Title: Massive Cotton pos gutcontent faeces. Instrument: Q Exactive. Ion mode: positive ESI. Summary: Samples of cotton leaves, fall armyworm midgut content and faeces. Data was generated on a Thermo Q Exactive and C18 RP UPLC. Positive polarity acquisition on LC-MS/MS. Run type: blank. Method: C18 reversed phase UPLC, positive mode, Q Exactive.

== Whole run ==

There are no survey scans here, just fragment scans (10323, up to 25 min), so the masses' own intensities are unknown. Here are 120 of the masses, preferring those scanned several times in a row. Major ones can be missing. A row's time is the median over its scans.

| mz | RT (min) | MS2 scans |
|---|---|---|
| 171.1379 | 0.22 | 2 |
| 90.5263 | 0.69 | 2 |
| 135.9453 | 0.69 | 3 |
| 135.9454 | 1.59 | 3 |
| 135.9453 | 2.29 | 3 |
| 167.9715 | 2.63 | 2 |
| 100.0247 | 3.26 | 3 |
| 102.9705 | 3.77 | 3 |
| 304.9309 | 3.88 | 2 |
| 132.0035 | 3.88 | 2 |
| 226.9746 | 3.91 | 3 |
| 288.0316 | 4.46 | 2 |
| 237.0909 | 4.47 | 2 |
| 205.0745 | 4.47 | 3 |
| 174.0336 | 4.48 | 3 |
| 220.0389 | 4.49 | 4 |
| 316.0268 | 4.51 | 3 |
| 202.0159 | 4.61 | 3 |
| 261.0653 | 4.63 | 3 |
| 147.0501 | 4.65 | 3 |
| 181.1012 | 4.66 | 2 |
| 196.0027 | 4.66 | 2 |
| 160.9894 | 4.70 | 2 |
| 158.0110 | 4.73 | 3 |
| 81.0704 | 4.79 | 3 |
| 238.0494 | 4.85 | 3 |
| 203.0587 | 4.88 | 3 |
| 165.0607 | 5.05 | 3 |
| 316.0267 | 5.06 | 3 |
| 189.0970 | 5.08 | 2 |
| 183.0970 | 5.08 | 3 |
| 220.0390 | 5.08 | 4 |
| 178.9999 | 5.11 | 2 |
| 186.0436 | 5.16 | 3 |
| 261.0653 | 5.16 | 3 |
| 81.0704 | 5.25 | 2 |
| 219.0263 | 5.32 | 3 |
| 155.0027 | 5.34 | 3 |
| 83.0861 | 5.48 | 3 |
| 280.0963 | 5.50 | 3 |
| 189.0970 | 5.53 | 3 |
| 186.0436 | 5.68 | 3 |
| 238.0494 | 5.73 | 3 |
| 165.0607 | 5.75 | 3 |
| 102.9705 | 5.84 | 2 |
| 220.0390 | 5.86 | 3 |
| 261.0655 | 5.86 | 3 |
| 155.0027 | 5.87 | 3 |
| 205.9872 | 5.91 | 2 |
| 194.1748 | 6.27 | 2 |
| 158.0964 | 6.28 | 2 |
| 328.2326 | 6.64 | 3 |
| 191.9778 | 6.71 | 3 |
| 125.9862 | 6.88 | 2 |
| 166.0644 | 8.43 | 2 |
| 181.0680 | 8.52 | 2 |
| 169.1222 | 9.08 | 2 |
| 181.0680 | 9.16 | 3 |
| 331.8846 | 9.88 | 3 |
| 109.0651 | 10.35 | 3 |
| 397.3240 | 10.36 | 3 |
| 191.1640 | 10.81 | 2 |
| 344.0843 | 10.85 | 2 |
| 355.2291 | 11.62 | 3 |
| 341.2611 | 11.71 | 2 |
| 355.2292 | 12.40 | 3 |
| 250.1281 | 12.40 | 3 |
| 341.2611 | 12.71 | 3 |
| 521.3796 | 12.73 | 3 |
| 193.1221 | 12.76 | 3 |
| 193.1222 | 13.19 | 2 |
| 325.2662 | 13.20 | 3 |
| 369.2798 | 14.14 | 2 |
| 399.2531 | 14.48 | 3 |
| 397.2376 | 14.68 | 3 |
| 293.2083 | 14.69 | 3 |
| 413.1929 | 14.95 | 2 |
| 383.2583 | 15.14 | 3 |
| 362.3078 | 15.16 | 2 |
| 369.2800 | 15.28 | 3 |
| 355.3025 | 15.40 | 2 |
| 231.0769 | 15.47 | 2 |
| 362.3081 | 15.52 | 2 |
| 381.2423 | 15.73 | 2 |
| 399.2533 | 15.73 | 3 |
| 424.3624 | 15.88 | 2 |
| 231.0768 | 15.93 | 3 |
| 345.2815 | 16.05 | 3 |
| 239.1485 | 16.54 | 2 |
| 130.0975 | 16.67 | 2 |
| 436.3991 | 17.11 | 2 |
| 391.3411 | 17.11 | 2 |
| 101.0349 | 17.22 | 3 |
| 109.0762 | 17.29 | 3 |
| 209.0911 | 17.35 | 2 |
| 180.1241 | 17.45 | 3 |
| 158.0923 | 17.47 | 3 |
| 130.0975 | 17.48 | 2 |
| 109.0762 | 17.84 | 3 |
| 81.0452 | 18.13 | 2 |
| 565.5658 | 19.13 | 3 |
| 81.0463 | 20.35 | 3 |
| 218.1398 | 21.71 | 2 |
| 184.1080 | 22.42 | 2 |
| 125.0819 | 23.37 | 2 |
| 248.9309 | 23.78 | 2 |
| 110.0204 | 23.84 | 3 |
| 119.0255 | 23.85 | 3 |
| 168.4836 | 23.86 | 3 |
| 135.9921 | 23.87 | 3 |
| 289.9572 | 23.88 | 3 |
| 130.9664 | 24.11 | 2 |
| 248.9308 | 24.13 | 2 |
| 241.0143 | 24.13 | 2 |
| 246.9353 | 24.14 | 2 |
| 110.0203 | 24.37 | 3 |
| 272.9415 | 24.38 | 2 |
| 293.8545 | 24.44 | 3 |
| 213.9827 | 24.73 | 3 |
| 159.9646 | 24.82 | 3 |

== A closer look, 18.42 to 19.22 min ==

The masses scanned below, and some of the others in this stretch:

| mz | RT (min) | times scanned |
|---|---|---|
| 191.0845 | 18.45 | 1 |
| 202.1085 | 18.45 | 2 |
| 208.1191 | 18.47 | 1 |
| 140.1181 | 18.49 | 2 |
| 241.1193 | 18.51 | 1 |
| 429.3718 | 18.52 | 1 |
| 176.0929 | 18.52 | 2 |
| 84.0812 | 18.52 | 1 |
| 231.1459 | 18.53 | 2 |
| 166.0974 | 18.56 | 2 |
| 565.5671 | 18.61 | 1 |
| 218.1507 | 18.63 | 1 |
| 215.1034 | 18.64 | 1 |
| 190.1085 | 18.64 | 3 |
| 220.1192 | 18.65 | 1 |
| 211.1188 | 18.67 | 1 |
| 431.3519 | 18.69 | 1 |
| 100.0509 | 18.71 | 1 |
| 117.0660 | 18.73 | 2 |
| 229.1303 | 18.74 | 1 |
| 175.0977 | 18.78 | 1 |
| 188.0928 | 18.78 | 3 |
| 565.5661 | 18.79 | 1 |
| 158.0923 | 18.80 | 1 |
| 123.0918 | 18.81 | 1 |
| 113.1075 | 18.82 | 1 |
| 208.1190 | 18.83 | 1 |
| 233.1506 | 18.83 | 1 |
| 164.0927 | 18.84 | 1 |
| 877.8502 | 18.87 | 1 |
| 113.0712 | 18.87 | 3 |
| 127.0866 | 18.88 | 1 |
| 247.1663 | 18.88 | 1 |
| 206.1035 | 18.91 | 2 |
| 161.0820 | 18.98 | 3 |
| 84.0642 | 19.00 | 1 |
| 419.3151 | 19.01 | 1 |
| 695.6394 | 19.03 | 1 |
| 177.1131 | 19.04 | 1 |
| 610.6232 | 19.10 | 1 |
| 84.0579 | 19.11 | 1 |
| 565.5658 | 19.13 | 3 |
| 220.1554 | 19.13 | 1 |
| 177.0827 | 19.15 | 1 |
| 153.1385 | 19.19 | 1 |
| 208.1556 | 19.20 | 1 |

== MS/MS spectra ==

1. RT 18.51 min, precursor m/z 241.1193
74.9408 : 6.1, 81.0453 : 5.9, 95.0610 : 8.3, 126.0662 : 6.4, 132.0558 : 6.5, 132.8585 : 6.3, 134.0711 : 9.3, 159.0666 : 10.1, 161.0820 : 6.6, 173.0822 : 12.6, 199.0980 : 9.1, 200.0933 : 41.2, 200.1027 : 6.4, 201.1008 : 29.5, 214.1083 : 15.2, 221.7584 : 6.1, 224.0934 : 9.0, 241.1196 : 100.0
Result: Ion formula C12H13N6+; adduct and structure open. Another ion of the same compound would help confirm this.
Peaks:
81.0453 C4H5N2+
95.0610 C5H7N2+
132.0558 C7H6N3+
134.0711 C7H8N3+
159.0666 C8H7N4+
161.0820 C8H9N4+
173.0822 C9H9N4+
199.0980 C11H11N4+
200.0933 C10H10N5+
201.1008 C10H11N5+•
224.0934 C12H10N5+
241.1196 precursor

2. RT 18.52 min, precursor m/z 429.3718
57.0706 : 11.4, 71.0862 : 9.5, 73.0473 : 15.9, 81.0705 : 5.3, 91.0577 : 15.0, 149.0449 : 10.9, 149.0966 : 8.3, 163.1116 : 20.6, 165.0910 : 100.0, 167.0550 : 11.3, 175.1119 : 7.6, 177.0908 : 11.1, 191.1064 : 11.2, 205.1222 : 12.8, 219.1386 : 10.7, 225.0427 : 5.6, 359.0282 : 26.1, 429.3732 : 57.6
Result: Ion formula C29H49O2+; adduct and structure open.
Peaks:
57.0706 C4H9+
71.0862 C5H11+
81.0705 C6H9+
149.0966 C10H13O+
163.1116 C11H15O+
165.0910 C10H13O2+
175.1119 C12H15O+
177.0908 C11H13O2+
191.1064 C12H15O2+
205.1222 C13H17O2+
219.1386 C14H19O2+
429.3732 precursor

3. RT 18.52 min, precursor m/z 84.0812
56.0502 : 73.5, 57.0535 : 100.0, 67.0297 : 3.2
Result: Ion C5H10N+, likely [M+H]+ of C5H9N; structure open.

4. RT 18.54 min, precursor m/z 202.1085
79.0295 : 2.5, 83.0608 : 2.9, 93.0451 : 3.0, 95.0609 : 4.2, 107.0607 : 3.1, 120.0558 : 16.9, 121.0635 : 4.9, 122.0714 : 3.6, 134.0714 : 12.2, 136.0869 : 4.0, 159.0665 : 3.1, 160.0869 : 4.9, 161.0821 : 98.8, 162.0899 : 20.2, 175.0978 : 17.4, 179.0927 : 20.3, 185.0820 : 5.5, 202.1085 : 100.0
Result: Ion formula C10H12N5+; adduct and structure open.
Peaks:
95.0609 C5H7N2+
120.0558 C6H6N3+
134.0714 C7H8N3+
136.0869 C7H10N3+
160.0869 C9H10N3+
161.0821 C8H9N4+
162.0899 C8H10N4+•
175.0978 C9H11N4+
185.0820 C10H9N4+
202.1085 precursor

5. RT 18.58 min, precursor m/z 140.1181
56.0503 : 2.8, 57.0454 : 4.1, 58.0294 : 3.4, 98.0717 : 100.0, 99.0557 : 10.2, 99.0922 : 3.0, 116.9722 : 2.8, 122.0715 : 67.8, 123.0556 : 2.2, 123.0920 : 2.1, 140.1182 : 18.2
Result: Ion formula C7H14N3+; adduct and structure open.
Peaks:
57.0454 C2H5N2+
98.0717 C4H8N3+
140.1182 precursor

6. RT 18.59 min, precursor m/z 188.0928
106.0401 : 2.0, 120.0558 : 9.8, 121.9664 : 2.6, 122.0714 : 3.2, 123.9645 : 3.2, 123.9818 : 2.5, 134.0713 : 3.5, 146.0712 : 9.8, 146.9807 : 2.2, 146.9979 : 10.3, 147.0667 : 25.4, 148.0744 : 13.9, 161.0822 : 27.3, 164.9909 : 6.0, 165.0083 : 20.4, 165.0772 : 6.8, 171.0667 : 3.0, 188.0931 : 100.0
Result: Ion formula C9H10N5+; adduct and structure open.
Peaks:
106.0401 C5H4N3+
120.0558 C6H6N3+
122.0714 C6H8N3+
134.0713 C7H8N3+
146.0712 C8H8N3+
147.0667 C7H7N4+
148.0744 C7H8N4+•
161.0822 C8H9N4+
171.0667 C9H7N4+
188.0931 precursor

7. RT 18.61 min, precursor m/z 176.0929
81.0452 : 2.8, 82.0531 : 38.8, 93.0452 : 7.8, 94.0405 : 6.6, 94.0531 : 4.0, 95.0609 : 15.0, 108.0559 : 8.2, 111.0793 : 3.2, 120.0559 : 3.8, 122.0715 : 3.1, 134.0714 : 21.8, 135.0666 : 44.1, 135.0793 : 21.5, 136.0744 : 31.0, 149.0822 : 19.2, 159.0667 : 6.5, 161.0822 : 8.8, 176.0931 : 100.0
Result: Ion formula C8H10N5+; adduct and structure open. May be an in-source fragment.
Peaks:
81.0452 C4H5N2+
93.0452 C5H5N2+
94.0405 C4H4N3+
95.0609 C5H7N2+
108.0559 C5H6N3+
120.0559 C6H6N3+
122.0715 C6H8N3+
134.0714 C7H8N3+
135.0666 C6H7N4+
135.0793 C7H9N3+•
136.0744 C6H8N4+•
149.0822 C7H9N4+
159.0667 C8H7N4+
176.0931 precursor

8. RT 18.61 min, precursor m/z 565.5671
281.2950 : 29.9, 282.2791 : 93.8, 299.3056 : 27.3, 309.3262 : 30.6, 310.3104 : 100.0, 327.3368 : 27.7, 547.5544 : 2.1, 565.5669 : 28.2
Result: Likely N-[2-(hexadecanoylamino)ethyl]octadecanamide, CCCCCCCCCCCCCCCCCC(=O)NCCNC(=O)CCCCCCCCCCCCCCC or a close isomer (C36H72N2O2, [M+H]+). Likely class: Fatty Acyls.
Peaks:
281.2950 C18H37N2+
282.2791 C18H36NO+
299.3056 C18H39N2O+
309.3262 C20H41N2+
310.3104 C20H40NO+
327.3368 C20H43N2O+
565.5669 precursor

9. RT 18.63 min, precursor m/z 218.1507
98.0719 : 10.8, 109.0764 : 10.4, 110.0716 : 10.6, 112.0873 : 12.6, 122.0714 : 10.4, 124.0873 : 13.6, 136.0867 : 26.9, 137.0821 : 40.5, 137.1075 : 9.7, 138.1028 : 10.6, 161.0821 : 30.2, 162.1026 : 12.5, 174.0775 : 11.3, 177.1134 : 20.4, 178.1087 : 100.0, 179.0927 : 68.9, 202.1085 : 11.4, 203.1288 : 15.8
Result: Low-mass fragments fit 162.1026 C9H12N3+, 112.0873 C5H10N3+.

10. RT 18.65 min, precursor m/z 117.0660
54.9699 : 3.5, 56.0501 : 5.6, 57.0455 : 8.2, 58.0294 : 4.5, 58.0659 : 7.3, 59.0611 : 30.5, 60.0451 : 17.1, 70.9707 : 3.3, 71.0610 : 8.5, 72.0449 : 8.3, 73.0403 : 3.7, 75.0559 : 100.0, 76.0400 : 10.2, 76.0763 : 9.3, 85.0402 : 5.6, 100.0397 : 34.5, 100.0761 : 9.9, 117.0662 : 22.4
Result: Ion C4H9N2O2+, likely [M+H]+ of C4H8N2O2; structure open. Likely class: Carboxylic acids and derivatives.
Chance of each structure for C4H8N2O2 [M+H]+:
N-acetyl-2-aminoacetamide, CC(=O)NC(=O)CN (11%)
N-Acetylglycinamide, CC(=O)NCC(N)=O (9%)
other (80%)
Peaks:
56.0501 C3H6N+
57.0455 C2H5N2+
58.0294 C2H4NO+
58.0659 C3H8N+
59.0611 C2H7N2+
60.0451 C2H6NO+
71.0610 C3H7N2+
72.0449 C3H6NO+
75.0559 C2H7N2O+
76.0400 C2H6NO2+
85.0402 C3H5N2O+
100.0397 C4H6NO2+
117.0662 precursor

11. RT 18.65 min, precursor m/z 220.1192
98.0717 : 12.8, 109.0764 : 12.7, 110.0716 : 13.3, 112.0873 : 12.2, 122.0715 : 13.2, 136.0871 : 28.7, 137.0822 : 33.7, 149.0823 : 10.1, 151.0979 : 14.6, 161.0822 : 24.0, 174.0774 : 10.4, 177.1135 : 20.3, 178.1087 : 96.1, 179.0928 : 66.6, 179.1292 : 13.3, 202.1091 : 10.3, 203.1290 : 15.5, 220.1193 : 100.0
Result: Tentative composition C10H14N5O+.
Peaks:
98.0717 C4H8N3+
109.0764 C6H9N2+
110.0716 C5H8N3+
112.0873 C5H10N3+
122.0715 C6H8N3+
136.0871 C7H10N3+
137.0822 C6H9N4+
149.0823 C7H9N4+
151.0979 C7H11N4+
161.0822 C8H9N4+
174.0774 C8H8N5+
178.1087 C8H12N5+
179.0928 C8H11N4O+
202.1091 C10H12N5+
220.1193 precursor

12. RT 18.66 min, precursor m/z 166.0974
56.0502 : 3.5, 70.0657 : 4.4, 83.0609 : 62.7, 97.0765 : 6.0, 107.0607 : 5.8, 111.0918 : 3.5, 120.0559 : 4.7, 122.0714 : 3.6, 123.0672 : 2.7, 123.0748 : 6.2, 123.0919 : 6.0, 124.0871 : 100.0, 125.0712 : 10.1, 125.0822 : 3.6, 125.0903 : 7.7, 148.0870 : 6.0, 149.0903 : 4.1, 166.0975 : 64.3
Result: Ion C8H12N3O+, likely [M+H]+ of C8H11N3O; structure open.
Chance of each structure for C8H11N3O [M+H]+:
N-(2,5-dimethylpyrimidin-4-yl)acetamide, CC(=O)Nc1nc(C)ncc1C (in silico) (7%)
CC(=O)Nc1cnc(C)nc1C (in silico) (4%)
other (89%)
Peaks:
70.0657 C4H8N+
83.0609 C4H7N2+
97.0765 C5H9N2+
107.0607 C6H7N2+
120.0559 C6H6N3+
123.0919 C7H11N2+
124.0871 C6H10N3+
125.0712 C6H9N2O+
148.0870 C8H10N3+
166.0975 precursor

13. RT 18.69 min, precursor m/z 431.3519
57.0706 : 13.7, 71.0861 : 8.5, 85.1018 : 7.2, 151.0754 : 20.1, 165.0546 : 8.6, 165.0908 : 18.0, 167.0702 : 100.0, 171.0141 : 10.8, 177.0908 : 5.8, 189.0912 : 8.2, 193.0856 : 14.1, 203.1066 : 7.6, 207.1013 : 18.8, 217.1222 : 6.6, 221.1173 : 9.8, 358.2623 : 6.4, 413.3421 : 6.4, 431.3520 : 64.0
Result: Ion formula C28H47O3+; adduct and structure open.
Peaks:
57.0706 C4H9+
71.0861 C5H11+
85.1018 C6H13+
151.0754 C9H11O2+
165.0546 C9H9O3+
165.0908 C10H13O2+
167.0702 C9H11O3+
177.0908 C11H13O2+
189.0912 C12H13O2+
193.0856 C11H13O3+
203.1066 C13H15O2+
207.1013 C12H15O3+
217.1222 C14H17O2+
221.1173 C13H17O3+
413.3421 C28H45O2+
431.3520 precursor

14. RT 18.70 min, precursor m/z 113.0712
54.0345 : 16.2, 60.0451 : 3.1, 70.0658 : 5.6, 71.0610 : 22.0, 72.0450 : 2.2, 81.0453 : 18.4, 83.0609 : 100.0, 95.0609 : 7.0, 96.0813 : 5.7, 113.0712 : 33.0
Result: Ion formula C5H9N2O+; adduct and structure open.
Peaks:
54.0345 C3H4N+
70.0658 C4H8N+
71.0610 C3H7N2+
81.0453 C4H5N2+
83.0609 C4H7N2+
95.0609 C5H7N2+
113.0712 precursor

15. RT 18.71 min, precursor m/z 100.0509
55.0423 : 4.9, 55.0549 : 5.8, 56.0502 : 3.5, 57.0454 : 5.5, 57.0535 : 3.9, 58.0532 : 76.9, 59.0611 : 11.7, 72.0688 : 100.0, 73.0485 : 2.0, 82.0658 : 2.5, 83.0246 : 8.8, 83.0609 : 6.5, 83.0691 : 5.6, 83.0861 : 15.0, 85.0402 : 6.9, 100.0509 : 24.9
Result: Tentative composition C3H6N3O+. May be an in-source fragment. Much of the strong signal is not assigned to this ion.

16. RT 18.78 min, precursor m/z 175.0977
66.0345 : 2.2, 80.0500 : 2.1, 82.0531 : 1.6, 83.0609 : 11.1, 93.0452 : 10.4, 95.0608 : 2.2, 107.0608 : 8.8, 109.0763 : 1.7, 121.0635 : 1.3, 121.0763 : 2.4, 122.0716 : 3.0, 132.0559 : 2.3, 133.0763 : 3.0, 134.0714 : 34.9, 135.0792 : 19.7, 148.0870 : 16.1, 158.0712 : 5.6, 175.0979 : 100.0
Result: Ion formula C9H11N4+; adduct and structure open.
Peaks:
66.0345 C4H4N+
80.0500 C5H6N+
83.0609 C4H7N2+
93.0452 C5H5N2+
95.0608 C5H7N2+
107.0608 C6H7N2+
109.0763 C6H9N2+
121.0763 C7H9N2+
122.0716 C6H8N3+
132.0559 C7H6N3+
133.0763 C8H9N2+
134.0714 C7H8N3+
135.0792 C7H9N3+•
148.0870 C8H10N3+
158.0712 C9H8N3+
175.0979 precursor

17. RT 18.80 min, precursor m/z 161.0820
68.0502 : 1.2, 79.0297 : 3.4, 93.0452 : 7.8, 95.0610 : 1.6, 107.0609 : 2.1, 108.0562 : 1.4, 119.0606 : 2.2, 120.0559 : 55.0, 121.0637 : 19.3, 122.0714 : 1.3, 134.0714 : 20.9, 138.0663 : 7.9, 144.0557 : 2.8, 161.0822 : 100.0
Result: Level 3: related to the [M+H-H2O]+ ion of a known compound, CCc1noc(C2CN=CNC2)n1, with -H2 (-2.0157 Da). That gives C8H9N4+. The formula is firmer than the structure.
Peaks:
79.0297 C4H3N2+
93.0452 C5H5N2+
95.0610 C5H7N2+
119.0606 C7H7N2+
120.0559 C6H6N3+
121.0637 C6H7N3+•
122.0714 C6H8N3+
134.0714 C7H8N3+
161.0822 precursor

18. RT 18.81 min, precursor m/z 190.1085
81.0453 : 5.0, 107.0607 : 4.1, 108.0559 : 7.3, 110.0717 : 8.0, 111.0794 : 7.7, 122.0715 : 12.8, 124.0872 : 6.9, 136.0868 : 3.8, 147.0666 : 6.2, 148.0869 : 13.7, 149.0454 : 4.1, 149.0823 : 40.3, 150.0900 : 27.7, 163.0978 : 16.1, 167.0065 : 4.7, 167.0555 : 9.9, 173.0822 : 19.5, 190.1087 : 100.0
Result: Ion formula C9H12N5+; adduct and structure open.
Peaks:
81.0453 C4H5N2+
107.0607 C6H7N2+
108.0559 C5H6N3+
110.0717 C5H8N3+
122.0715 C6H8N3+
124.0872 C6H10N3+
136.0868 C7H10N3+
147.0666 C7H7N4+
148.0869 C8H10N3+
149.0823 C7H9N4+
150.0900 C7H10N4+•
163.0978 C8H11N4+
173.0822 C9H9N4+
190.1087 precursor

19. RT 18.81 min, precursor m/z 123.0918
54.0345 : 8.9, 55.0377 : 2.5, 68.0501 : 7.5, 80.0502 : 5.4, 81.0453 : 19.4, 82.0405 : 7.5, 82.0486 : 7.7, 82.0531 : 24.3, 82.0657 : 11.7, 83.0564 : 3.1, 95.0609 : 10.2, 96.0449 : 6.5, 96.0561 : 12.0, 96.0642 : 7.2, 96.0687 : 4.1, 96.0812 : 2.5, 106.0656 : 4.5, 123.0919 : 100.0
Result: Ion formula C7H11N2+; adduct and structure open.
Peaks:
54.0345 C3H4N+
68.0501 C4H6N+
80.0502 C5H6N+
81.0453 C4H5N2+
82.0657 C5H8N+
95.0609 C5H7N2+
96.0812 C6H10N+
106.0656 C7H8N+
123.0919 precursor

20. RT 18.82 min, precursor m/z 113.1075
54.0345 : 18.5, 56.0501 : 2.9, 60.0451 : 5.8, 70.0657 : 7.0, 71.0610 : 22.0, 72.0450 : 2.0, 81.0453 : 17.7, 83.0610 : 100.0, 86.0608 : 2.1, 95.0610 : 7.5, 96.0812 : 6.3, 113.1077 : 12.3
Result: Ion C6H13N2+, likely [M+H]+ of C6H12N2; structure open.
Peaks:
54.0345 C3H4N+
70.0657 C4H8N+
71.0610 C3H7N2+
83.0610 C4H7N2+
96.0812 C6H10N+
113.1077 precursor

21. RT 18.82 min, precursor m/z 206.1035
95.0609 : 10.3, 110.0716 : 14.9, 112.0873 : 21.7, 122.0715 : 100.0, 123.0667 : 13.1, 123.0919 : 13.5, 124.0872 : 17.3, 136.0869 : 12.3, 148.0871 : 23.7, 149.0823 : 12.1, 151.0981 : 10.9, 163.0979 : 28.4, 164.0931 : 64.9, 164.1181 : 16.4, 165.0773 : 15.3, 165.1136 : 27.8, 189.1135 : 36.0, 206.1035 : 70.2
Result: Ion formula C9H12N5O+; adduct and structure open. Another ion of the same compound would help confirm this.
Peaks:
95.0609 C5H7N2+
110.0716 C5H8N3+
112.0873 C5H10N3+
122.0715 C6H8N3+
123.0667 C5H7N4+
123.0919 C7H11N2+
124.0872 C6H10N3+
136.0869 C7H10N3+
148.0871 C8H10N3+
149.0823 C7H9N4+
151.0981 C7H11N4+
163.0979 C8H11N4+
164.0931 C7H10N5+
165.0773 C7H9N4O+
206.1035 precursor

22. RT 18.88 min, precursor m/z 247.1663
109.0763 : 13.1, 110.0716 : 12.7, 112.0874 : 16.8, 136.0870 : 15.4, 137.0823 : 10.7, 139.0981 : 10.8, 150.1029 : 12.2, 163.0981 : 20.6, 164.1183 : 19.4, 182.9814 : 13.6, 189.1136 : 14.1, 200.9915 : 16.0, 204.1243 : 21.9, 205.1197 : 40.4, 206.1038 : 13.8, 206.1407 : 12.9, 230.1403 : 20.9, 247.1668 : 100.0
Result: Tentative composition C12H19N6+.
Peaks:
109.0763 C6H9N2+
110.0716 C5H8N3+
112.0874 C5H10N3+
136.0870 C7H10N3+
137.0823 C6H9N4+
139.0981 C6H11N4+
150.1029 C8H12N3+
163.0981 C8H11N4+
164.1183 C9H14N3+
189.1136 C10H13N4+
204.1243 C10H14N5+
205.1197 C9H13N6+
206.1407 C10H16N5+
230.1403 C12H16N5+
247.1668 precursor

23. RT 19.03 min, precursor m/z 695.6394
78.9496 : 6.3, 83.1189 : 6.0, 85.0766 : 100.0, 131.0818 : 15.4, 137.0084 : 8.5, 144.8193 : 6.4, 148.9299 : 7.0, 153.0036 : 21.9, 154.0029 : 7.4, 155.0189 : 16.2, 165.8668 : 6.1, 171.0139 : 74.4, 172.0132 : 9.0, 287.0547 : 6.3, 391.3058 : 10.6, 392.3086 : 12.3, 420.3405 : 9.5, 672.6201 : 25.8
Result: Low-mass fragments fit 131.0818 C5H11N2O2+, 85.0766 C4H9N2+.

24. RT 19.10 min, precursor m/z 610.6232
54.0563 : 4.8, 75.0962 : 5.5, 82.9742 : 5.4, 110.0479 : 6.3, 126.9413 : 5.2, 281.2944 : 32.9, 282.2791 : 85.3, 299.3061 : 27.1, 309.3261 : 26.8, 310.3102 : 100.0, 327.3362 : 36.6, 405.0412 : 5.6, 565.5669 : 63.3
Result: Mass differences fit C2H7N to 565.5669. Tentative formulas, best first: C38H80N3O2+ 0.59. The first would be C38H79N3O2 as [M+H]+. Assuming C38H80N3O2+: assigned ions: 565.5669 C36H73N2O2+, 310.3102 C20H40NO+, 309.3261 C20H41N2+, 299.3061 C18H39N2O+, 282.2791 C18H36NO+.

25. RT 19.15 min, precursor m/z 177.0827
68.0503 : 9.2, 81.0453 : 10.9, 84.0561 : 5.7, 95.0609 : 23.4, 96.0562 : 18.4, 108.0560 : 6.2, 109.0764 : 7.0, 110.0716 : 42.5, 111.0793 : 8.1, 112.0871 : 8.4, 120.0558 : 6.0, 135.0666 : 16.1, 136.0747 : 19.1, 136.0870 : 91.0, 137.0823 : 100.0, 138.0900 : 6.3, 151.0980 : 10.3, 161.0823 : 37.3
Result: Low-mass fragments fit 84.0561 C3H6N3+, 68.0503 C4H6N+.

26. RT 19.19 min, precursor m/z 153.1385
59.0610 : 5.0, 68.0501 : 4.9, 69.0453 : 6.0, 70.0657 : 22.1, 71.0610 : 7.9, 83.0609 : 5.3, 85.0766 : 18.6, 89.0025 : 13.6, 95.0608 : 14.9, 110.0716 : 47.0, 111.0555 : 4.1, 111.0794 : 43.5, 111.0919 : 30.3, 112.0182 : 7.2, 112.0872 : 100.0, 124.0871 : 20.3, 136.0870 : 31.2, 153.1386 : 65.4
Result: Tentative composition C9H17N2+.

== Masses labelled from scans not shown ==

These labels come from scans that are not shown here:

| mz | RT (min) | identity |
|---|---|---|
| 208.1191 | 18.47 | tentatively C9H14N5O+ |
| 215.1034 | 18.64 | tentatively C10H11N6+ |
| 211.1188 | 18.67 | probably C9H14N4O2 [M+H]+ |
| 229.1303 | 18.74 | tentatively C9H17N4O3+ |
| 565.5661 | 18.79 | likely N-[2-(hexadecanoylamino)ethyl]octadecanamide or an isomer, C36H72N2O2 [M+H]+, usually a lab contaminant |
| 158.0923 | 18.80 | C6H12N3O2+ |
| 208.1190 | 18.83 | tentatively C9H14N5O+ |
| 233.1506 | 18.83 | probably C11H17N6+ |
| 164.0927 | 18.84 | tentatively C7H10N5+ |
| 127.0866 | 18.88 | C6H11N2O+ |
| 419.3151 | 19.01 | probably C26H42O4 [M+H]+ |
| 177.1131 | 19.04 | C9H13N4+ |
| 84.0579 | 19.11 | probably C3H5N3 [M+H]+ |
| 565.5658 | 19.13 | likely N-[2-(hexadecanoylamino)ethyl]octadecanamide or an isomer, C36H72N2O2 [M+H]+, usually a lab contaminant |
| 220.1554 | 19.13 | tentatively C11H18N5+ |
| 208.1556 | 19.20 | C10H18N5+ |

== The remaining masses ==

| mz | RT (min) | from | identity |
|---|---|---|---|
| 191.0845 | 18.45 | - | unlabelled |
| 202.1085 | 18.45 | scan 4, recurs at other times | C10H12N5+ (perhaps background, or a peak's tail) |
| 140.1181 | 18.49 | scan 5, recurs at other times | C7H14N3+ (perhaps background, or a peak's tail) |
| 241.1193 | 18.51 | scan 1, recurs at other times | probably C12H13N6+ (perhaps background, or a peak's tail) |
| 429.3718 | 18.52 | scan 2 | C29H49O2+ |
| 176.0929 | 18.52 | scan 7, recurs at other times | C8H10N5+ (perhaps background, or a peak's tail) |
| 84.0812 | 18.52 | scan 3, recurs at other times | probably C5H9N [M+H]+ (perhaps background, or a peak's tail) |
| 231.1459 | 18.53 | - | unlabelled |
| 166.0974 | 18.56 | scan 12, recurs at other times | probably C8H11N3O [M+H]+ (perhaps background, or a peak's tail) |
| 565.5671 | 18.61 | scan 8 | likely N-[2-(hexadecanoylamino)ethyl]octadecanamide or an isomer, C36H72N2O2 [M+H]+, usually a lab contaminant |
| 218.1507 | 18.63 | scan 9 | unlabelled |
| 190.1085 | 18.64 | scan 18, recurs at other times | C9H12N5+ (perhaps background, or a peak's tail) |
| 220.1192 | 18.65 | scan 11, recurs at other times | tentatively C10H14N5O+ (perhaps background, or a peak's tail) |
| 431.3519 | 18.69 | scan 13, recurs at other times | C28H47O3+ (perhaps background, or a peak's tail) |
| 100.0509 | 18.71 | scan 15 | tentatively C3H6N3O+ (the spectrum may be mixed) |
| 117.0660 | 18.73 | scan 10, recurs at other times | probably C4H8N2O2 [M+H]+ (perhaps background, or a peak's tail) |
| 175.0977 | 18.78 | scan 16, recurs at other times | C9H11N4+ (perhaps background, or a peak's tail) |
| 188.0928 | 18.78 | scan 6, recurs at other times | C9H10N5+ (perhaps background, or a peak's tail) |
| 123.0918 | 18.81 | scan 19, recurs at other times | C7H11N2+ (perhaps background, or a peak's tail) |
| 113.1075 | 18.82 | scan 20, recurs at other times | probably C6H12N2 [M+H]+ (perhaps background, or a peak's tail) |
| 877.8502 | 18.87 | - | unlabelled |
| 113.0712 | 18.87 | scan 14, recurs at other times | C5H9N2O+ (perhaps background, or a peak's tail) |
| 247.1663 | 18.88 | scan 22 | tentatively C12H19N6+ |
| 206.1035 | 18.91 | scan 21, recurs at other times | probably C9H12N5O+ (perhaps background, or a peak's tail) |
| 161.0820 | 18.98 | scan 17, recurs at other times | C8H9N4+ (perhaps background, or a peak's tail) |
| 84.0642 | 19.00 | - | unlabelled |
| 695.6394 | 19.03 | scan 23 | unlabelled |
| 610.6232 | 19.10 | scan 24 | unlabelled |
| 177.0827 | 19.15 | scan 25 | unlabelled |
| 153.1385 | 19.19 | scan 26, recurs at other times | tentatively C9H17N2+ (perhaps background, or a peak's tail) |